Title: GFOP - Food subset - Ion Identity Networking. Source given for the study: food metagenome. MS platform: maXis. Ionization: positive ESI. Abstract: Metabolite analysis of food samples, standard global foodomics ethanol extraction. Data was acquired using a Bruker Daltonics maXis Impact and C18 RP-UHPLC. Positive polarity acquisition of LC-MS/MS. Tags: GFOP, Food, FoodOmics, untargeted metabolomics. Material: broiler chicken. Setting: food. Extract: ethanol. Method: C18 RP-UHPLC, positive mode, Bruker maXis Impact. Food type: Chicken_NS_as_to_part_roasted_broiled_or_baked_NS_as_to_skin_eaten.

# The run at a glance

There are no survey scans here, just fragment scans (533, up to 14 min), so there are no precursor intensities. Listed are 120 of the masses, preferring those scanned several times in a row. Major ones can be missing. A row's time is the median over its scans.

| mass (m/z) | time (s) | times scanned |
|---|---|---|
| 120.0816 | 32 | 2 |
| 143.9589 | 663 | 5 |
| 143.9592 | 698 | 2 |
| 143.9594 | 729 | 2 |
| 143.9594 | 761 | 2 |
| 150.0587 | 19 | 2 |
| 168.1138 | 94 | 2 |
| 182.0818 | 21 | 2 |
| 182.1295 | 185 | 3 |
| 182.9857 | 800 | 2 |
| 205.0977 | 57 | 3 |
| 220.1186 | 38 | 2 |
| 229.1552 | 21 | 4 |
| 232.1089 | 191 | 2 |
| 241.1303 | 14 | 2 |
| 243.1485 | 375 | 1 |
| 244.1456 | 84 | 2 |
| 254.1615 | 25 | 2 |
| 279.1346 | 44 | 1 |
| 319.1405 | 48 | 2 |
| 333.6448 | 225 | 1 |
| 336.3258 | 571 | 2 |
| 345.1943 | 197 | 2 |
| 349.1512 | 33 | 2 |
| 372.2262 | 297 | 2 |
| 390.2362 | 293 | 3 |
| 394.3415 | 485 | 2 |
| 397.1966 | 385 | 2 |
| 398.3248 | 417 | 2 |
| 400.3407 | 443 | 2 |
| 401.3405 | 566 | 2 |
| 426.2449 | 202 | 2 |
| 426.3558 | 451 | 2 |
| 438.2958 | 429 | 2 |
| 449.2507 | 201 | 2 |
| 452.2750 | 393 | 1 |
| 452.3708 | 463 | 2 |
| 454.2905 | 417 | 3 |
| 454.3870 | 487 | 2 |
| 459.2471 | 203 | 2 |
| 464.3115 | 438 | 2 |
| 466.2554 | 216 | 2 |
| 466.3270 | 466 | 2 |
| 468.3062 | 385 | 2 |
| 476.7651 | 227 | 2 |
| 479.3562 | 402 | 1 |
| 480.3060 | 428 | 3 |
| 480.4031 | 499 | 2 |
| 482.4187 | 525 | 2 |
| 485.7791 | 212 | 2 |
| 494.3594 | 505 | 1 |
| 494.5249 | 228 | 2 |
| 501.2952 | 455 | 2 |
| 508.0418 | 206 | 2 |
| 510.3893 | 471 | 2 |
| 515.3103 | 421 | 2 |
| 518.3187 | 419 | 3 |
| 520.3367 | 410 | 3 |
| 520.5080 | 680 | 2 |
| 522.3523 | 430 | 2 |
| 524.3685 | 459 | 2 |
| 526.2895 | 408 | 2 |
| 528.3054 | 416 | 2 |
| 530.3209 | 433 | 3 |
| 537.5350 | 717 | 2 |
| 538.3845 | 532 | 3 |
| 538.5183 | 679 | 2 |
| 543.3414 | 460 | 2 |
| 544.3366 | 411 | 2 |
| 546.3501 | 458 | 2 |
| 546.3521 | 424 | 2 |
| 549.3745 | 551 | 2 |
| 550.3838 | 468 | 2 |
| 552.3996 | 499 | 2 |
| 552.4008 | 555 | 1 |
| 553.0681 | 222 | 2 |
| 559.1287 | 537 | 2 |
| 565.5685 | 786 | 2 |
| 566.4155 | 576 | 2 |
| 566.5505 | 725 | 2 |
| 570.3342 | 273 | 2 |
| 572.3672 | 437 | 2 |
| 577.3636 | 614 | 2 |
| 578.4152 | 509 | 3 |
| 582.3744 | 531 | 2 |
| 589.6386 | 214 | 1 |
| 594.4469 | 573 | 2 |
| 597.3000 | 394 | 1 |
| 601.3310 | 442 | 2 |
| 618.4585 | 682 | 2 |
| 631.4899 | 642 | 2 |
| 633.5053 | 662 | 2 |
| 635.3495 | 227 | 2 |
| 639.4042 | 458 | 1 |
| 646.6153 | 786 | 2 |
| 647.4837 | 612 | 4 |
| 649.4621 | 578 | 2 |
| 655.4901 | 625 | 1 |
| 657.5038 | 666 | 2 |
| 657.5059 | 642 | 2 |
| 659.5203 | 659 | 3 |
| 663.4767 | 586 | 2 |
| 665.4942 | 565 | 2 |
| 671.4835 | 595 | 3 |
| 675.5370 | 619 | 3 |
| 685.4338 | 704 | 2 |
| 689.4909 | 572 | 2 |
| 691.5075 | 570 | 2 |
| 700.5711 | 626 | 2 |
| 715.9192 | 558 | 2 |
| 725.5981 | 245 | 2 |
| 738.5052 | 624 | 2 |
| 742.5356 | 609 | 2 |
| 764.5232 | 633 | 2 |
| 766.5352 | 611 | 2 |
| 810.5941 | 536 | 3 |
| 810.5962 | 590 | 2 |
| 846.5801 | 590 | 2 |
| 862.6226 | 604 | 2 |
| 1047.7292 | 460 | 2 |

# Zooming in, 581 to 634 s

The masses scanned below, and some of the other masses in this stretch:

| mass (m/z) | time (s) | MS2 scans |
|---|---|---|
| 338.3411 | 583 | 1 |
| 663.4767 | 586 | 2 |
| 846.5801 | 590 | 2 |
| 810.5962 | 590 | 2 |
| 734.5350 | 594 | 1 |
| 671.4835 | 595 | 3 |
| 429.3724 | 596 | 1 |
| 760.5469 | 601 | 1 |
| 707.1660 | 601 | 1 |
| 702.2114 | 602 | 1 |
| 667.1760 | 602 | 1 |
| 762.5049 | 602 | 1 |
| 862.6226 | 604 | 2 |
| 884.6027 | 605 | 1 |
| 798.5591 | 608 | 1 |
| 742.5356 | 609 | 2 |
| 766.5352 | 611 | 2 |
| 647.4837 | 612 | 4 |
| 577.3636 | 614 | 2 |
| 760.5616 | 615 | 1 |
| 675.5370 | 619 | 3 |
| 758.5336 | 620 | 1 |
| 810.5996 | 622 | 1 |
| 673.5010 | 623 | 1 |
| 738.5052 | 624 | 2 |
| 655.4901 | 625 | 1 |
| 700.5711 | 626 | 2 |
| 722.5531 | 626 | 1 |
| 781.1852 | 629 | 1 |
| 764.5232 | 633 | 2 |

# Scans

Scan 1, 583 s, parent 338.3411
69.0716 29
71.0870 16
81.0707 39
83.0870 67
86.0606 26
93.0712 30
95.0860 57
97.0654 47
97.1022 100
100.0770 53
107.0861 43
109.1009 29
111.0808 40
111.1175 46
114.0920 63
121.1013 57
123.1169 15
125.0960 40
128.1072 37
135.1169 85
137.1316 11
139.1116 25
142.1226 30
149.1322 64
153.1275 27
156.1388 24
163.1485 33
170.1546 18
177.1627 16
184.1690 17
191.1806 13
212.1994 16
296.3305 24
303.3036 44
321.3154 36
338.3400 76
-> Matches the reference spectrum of FA 22:1 amide: C22H43NO, ion [M+H]+. Class: fatty acid amide.
Peak formulas, by exact mass:
338.3400: precursor
321.3154: C22H41O+
303.3036: C22H39+
212.1994: C13H26NO+
184.1690: C11H22NO+
177.1627: C13H21+
170.1546: C10H20NO+
163.1485: C12H19+
156.1388: C9H18NO+
153.1275: C10H17O+
149.1322: C11H17+
142.1226: C8H16NO+
139.1116: C9H15O+
137.1316: C10H17+
135.1169: C10H15+
128.1072: C7H14NO+
125.0960: C8H13O+
123.1169: C9H15+
121.1013: C9H13+
114.0920: C6H12NO+
111.1175: C8H15+
111.0808: C7H11O+
109.1009: C8H13+
107.0861: C8H11+
100.0770: C5H10NO+
97.1022: C7H13+
97.0654: C6H9O+
95.0860: C7H11+
86.0606: C4H8NO+
81.0707: C6H9+

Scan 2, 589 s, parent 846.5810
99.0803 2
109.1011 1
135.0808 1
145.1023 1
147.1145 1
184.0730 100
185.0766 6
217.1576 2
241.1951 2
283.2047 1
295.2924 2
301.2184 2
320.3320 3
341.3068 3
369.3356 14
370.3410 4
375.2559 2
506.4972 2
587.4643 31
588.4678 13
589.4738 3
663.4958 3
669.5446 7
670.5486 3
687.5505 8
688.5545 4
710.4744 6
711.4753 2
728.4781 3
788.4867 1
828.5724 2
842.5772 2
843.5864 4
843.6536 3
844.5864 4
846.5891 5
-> Best ion formula, uncertain: C45H85NO11P+.
Peak formulas, by exact mass:
688.5545: C42H74NO6+
587.4643: C37H63O5+
369.3356: C23H45O3+

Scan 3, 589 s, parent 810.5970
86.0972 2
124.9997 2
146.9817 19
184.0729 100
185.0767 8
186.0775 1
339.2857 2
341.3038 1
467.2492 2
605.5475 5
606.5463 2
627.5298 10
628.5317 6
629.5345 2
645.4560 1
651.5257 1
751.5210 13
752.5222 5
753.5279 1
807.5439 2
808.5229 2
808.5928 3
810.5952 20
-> The ion is C44H86NNaO8P+. Class: Glycerophospholipids.
Peak formulas, by exact mass:
751.5210: C41H77NaO8P+
146.9817: C2H5NaO4P+

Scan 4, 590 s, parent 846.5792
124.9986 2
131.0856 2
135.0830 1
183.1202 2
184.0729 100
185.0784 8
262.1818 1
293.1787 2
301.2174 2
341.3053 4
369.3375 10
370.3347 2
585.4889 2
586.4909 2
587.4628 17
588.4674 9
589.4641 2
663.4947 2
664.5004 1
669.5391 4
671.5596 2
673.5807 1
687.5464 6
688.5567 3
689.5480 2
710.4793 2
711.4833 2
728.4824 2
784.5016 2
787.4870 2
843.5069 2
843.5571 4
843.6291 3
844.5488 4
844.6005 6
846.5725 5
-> Best ion formula, uncertain: C45H85NO11P+.
Peak formulas, by exact mass:
687.5464: C43H76O4P+
587.4628: C37H63O5+
369.3375: C23H45O3+

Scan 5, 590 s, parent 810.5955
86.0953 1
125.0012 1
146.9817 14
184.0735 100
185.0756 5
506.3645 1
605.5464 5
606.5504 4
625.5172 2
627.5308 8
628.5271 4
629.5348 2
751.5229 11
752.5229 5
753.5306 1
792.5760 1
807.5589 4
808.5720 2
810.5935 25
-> The ion is C44H86NNaO8P+. Class: Glycerophospholipids.
Peak formulas, by exact mass:
810.5935: precursor
752.5229: C40H76NNaO8P+
751.5229: C41H77NaO8P+
628.5271: C38H71NNaO4+
146.9817: C2H5NaO4P+

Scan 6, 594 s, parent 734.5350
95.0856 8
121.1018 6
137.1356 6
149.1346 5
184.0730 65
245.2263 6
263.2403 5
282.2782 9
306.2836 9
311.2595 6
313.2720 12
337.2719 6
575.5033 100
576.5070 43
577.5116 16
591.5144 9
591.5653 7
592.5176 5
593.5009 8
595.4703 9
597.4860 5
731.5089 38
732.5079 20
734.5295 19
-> A weak lead: PS O-33:1, C39H76NO9P, [M+H]+.
Peak formulas, by exact mass:
734.5295: precursor
597.4860: C32H70O7P+
595.4703: C32H68O7P+
575.5033: C37H67O4+
337.2719: C21H37O3+
313.2720: C19H37O3+
311.2595: C19H35O3+
282.2782: C18H36NO+
245.2263: C18H29+
121.1018: C9H13+
95.0856: C7H11+

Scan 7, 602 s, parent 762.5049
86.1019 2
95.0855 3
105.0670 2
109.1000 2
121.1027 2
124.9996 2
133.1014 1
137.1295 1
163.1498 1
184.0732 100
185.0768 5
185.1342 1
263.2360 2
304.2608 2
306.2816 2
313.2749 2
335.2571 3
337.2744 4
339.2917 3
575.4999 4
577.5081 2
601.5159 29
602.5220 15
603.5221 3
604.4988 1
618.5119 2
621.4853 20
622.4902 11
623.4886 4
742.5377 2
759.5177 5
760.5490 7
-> The ion is C43H73NO8P+. Class: Glycerophospholipids.
Peak formulas, by exact mass:
601.5159: C39H69O4+
575.4999: C37H67O4+

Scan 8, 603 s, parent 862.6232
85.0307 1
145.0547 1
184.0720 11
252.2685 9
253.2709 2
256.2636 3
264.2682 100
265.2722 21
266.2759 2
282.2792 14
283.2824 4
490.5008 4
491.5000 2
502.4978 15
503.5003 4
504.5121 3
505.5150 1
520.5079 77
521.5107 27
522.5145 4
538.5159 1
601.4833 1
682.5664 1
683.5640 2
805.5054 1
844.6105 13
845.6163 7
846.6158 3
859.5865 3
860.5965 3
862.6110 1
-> [M+H]+ of Hex2Cer 18:1;O2/16:0, C46H87NO13; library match, given at the level the spectrum supports. Double-bond positions are not determined. Belongs to dihexosylceramide.
Peak formulas, by exact mass:
683.5640: C44H75O5+
682.5664: C40H76NO7+
538.5159: C34H68NO3+
520.5079: C34H66NO2+
504.5121: C34H66NO+
502.4978: C34H64NO+
490.5008: C33H64NO+
282.2792: C18H36NO+
264.2682: C18H34N+
256.2636: C16H34NO+
252.2685: C17H34N+

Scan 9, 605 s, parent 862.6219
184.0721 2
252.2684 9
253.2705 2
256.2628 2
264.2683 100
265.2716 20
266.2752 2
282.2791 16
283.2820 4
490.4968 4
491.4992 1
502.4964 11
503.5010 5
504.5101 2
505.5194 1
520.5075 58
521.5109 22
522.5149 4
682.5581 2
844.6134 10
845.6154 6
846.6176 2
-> Lipid Hex2Cer 18:1;O2/16:0 (C46H87NO13, [M+H]+), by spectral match. Compound class: dihexosylceramide.
Peak formulas, by exact mass:
844.6134: C46H86NO12+
682.5581: C40H76NO7+
520.5075: C34H66NO2+
502.4964: C34H64NO+
490.4968: C33H64NO+
282.2791: C18H36NO+
264.2683: C18H34N+
256.2628: C16H34NO+
252.2684: C17H34N+

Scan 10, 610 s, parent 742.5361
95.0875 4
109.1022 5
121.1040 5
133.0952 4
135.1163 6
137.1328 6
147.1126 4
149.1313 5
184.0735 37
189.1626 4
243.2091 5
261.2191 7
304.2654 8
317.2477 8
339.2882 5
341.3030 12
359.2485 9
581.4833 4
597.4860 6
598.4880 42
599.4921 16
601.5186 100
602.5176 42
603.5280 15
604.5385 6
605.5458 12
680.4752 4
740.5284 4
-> The ion is C41H77NO8P+. Class: Glycerophospholipids.
Peak formulas, by exact mass:
602.5176: C38H68NO4+
601.5186: C39H69O4+
341.3030: C21H41O3+
339.2882: C21H39O3+
317.2477: C21H33O2+
304.2654: C20H34NO+
243.2091: C18H27+
149.1313: C11H17+
137.1328: C10H17+
135.1163: C10H15+
109.1022: C8H13+

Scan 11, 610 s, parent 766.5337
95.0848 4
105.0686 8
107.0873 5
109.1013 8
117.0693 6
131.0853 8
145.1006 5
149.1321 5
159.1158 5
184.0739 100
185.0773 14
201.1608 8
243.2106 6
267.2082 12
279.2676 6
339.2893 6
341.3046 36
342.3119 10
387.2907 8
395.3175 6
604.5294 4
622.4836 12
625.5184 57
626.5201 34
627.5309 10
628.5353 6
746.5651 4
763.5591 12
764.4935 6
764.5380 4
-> The ion is C43H77NO8P+. Class: Glycerophospholipids.
Peak formulas, by exact mass:
625.5184: C41H69O4+
604.5294: C38H70NO4+
395.3175: C24H43O4+
387.2907: C25H39O3+
341.3046: C21H41O3+
339.2893: C21H39O3+
279.2676: C19H35O+
267.2082: C13H32O3P+
243.2106: C18H27+
159.1158: C12H15+
149.1321: C11H17+
145.1006: C11H13+
131.0853: C10H11+
117.0693: C9H9+
109.1013: C8H13+
95.0848: C7H11+

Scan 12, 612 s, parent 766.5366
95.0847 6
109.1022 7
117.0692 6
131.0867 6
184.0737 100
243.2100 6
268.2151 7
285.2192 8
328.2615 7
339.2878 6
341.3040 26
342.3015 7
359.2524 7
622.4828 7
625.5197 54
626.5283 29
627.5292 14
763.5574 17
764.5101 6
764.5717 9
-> The ion is C43H77NO8P+. Class: Glycerophospholipids.
Peak formulas, by exact mass:
626.5283: C37H73NO4P+
625.5197: C41H69O4+
342.3015: C20H40NO3+
341.3040: C21H41O3+
339.2878: C21H39O3+
285.2192: C20H29O+
243.2100: C18H27+
131.0867: C10H11+
117.0692: C9H9+
109.1022: C8H13+
95.0847: C7H11+

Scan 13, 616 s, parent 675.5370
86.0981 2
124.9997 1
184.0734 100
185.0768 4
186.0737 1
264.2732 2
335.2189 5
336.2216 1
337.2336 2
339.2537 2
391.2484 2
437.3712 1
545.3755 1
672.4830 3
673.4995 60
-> sphingomyelin; SM 32:1;O2; C37H75N2O6P; [M+H]+.

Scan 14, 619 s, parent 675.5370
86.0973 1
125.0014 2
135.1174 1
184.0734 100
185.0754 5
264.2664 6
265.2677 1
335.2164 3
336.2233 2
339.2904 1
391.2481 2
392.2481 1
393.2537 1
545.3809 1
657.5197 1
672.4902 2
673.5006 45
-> [M+H]+ of SM 32:1;O2, C37H75N2O6P (rule-based lipid annotation).

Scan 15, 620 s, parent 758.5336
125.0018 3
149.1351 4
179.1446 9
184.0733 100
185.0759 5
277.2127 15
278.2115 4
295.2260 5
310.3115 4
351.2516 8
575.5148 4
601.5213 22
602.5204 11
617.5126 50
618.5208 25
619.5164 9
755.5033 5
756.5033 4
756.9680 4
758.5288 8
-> Best ion formula, uncertain: C41H77NO9P+. Class: Glycerophospholipids.
Peak formulas, by exact mass:
758.5288: precursor
618.5208: C35H73NO5P+
617.5126: C39H69O5+
601.5213: C39H69O4+
351.2516: C21H35O4+
295.2260: C18H31O3+

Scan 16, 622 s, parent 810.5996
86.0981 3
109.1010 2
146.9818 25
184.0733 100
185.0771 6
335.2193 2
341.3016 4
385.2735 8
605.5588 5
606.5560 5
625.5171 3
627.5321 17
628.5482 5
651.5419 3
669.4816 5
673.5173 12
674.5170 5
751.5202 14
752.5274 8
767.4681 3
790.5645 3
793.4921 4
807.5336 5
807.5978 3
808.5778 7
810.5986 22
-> The ion is C44H86NNaO8P+. Class: Glycerophospholipids.
Peak formulas, by exact mass:
810.5986: precursor
751.5202: C41H77NaO8P+
146.9818: C2H5NaO4P+

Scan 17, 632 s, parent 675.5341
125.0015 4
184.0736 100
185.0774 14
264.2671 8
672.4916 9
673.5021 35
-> Likely formula C37H75N2O6P ([M+H]+, ion C37H76N2O6P+). Class: Sphingolipids.
Peak formulas, by exact mass:
264.2671: C18H34N+

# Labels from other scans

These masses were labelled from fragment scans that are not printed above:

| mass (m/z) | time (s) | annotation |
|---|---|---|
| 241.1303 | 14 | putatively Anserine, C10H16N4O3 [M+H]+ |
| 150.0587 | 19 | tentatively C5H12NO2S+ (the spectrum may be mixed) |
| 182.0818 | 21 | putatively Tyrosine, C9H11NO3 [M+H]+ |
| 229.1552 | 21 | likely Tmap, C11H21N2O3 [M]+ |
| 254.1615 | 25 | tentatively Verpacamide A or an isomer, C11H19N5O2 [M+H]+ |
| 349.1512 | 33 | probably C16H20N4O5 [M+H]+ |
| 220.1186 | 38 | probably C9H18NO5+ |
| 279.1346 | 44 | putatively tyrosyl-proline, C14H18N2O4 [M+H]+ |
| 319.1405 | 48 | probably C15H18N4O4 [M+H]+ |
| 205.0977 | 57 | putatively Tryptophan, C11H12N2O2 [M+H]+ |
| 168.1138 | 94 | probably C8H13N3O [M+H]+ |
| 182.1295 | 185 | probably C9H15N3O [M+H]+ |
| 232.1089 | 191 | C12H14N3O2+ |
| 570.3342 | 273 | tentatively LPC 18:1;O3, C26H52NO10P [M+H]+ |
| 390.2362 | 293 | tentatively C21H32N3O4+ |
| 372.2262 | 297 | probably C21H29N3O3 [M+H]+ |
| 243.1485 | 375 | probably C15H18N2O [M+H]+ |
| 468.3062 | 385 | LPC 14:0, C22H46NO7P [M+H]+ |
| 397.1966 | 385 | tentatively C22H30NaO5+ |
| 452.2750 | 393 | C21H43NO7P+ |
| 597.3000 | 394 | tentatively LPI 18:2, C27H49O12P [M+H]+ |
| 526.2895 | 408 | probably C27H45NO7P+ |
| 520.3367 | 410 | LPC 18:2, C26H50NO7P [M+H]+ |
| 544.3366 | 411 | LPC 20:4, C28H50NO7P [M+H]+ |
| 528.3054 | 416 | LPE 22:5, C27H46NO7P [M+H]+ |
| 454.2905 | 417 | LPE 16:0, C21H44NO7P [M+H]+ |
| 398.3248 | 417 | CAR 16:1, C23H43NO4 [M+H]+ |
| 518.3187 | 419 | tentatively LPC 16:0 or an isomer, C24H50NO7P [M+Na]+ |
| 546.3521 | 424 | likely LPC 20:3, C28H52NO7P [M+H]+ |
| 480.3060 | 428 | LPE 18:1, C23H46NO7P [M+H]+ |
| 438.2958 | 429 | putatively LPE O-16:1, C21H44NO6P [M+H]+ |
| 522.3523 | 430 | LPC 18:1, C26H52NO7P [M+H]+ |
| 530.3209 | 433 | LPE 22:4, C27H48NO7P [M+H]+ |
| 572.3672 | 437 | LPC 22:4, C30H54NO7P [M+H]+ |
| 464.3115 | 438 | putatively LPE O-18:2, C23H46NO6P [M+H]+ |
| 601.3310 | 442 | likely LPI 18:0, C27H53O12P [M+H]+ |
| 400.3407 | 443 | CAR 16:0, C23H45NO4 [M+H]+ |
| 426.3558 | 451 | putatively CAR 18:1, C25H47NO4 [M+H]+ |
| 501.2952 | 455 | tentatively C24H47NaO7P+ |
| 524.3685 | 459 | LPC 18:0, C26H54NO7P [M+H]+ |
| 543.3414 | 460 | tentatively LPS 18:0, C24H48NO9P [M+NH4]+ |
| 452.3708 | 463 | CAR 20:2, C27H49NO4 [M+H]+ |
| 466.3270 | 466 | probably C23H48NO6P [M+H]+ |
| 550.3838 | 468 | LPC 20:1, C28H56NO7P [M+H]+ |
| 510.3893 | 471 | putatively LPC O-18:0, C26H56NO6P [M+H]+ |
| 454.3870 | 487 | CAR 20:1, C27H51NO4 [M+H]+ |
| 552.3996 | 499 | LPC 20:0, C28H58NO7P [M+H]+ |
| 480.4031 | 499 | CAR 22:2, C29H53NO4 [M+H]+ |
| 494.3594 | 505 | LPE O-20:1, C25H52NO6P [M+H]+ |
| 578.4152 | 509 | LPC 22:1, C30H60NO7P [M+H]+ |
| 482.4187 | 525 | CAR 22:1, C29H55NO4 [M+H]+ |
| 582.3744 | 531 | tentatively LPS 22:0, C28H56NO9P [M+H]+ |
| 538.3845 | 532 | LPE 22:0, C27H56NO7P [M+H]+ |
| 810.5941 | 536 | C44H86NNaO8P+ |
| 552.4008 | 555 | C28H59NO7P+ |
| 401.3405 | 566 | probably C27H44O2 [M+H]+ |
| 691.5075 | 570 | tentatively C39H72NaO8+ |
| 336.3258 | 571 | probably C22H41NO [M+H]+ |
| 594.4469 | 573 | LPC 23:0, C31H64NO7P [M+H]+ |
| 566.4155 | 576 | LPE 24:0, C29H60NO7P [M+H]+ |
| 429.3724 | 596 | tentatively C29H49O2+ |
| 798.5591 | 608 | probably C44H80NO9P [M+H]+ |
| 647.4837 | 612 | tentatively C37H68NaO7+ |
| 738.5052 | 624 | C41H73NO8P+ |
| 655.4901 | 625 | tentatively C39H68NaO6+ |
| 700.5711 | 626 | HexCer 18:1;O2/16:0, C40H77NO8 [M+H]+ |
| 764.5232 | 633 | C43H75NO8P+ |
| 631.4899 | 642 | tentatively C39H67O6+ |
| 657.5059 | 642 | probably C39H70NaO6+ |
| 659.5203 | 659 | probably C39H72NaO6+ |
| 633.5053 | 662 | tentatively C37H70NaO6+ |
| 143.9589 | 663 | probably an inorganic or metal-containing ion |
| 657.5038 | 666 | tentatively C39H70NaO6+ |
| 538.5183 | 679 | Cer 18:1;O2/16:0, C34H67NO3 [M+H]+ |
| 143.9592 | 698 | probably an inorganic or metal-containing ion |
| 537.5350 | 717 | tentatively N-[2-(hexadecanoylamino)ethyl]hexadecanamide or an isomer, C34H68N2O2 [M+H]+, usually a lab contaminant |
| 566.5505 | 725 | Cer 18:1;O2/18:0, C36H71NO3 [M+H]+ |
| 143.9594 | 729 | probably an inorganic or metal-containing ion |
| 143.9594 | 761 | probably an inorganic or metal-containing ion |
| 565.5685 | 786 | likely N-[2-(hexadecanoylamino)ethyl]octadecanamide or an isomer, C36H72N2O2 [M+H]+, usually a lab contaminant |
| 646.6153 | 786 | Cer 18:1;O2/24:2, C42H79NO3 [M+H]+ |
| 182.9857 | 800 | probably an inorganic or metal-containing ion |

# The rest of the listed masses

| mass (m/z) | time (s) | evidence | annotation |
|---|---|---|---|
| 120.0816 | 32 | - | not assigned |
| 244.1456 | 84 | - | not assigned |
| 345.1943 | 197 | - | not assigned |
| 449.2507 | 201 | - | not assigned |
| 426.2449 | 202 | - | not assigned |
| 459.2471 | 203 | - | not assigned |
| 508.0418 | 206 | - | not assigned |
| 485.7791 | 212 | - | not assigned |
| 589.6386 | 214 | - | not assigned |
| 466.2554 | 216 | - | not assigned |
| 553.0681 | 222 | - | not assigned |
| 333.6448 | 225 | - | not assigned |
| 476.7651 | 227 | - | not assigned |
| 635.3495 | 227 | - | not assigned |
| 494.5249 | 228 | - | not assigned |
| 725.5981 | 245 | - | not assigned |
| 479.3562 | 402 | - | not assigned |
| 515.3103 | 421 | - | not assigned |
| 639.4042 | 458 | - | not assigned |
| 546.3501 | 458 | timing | probably [M+Na]+ of the molecule that gives 524.3685 (LPC 18:0) |
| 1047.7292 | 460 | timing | probably [2M+H]+ of the molecule that gives 524.3685 (LPC 18:0) |
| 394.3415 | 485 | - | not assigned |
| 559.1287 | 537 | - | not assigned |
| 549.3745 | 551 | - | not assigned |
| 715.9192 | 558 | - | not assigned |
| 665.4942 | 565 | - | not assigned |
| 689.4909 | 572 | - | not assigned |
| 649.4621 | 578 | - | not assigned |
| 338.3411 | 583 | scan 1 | putatively FA 22:1 amide, C22H43NO [M+H]+, usually a lab contaminant |
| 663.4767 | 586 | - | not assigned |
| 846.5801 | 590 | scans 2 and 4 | tentatively C45H85NO11P+ |
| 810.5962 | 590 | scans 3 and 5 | C44H86NNaO8P+ |
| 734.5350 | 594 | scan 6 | tentatively PS O-33:1, C39H76NO9P [M+H]+ |
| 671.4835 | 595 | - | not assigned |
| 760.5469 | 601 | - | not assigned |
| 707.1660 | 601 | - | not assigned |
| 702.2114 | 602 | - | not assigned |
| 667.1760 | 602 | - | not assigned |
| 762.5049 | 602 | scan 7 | C43H73NO8P+ |
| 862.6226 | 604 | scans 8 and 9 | putatively Hex2Cer 18:1;O2/16:0, C46H87NO13 [M+H]+ |
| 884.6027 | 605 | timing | probably [M+Na]+ of the molecule that gives 862.6226 (putatively Hex2Cer 18:1;O2/16:0) |
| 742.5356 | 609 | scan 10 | C41H77NO8P+ |
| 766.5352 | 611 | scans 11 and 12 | C43H77NO8P+ |
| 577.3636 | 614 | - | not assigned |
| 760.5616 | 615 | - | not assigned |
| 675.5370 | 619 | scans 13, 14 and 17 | SM 32:1;O2, C37H75N2O6P [M+H]+ |
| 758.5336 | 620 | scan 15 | tentatively C41H77NO9P+ |
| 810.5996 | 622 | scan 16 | C44H86NNaO8P+ |
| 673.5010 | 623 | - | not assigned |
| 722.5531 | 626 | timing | probably [M+Na]+ of the molecule that gives 700.5711 (HexCer 18:1;O2/16:0) |
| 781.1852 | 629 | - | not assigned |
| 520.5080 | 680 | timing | probably [M+H-H2O]+ of the molecule that gives 538.5183 (Cer 18:1;O2/16:0) |
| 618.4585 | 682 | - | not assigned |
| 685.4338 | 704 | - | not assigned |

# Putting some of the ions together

- At 459 s, 3 masses probably come from one molecule, LPC 18:0 (C26H54NO7P): 524.3685 [M+H]+, 546.3501 [M+Na]+ and 1047.7292 [2M+H]+.
- At 604 s, 2 masses probably come from one molecule, putatively Hex2Cer 18:1;O2/16:0 (C46H87NO13): 862.6226 [M+H]+ and 884.6027 [M+Na]+.
- At 626 s, 2 masses probably come from one molecule, HexCer 18:1;O2/16:0 (C40H77NO8): 700.5711 [M+H]+ and 722.5531 [M+Na]+.
- At 679 s, 2 masses probably come from one molecule, Cer 18:1;O2/16:0 (C34H67NO3): 538.5183 [M+H]+ and 520.5080 [M+H-H2O]+.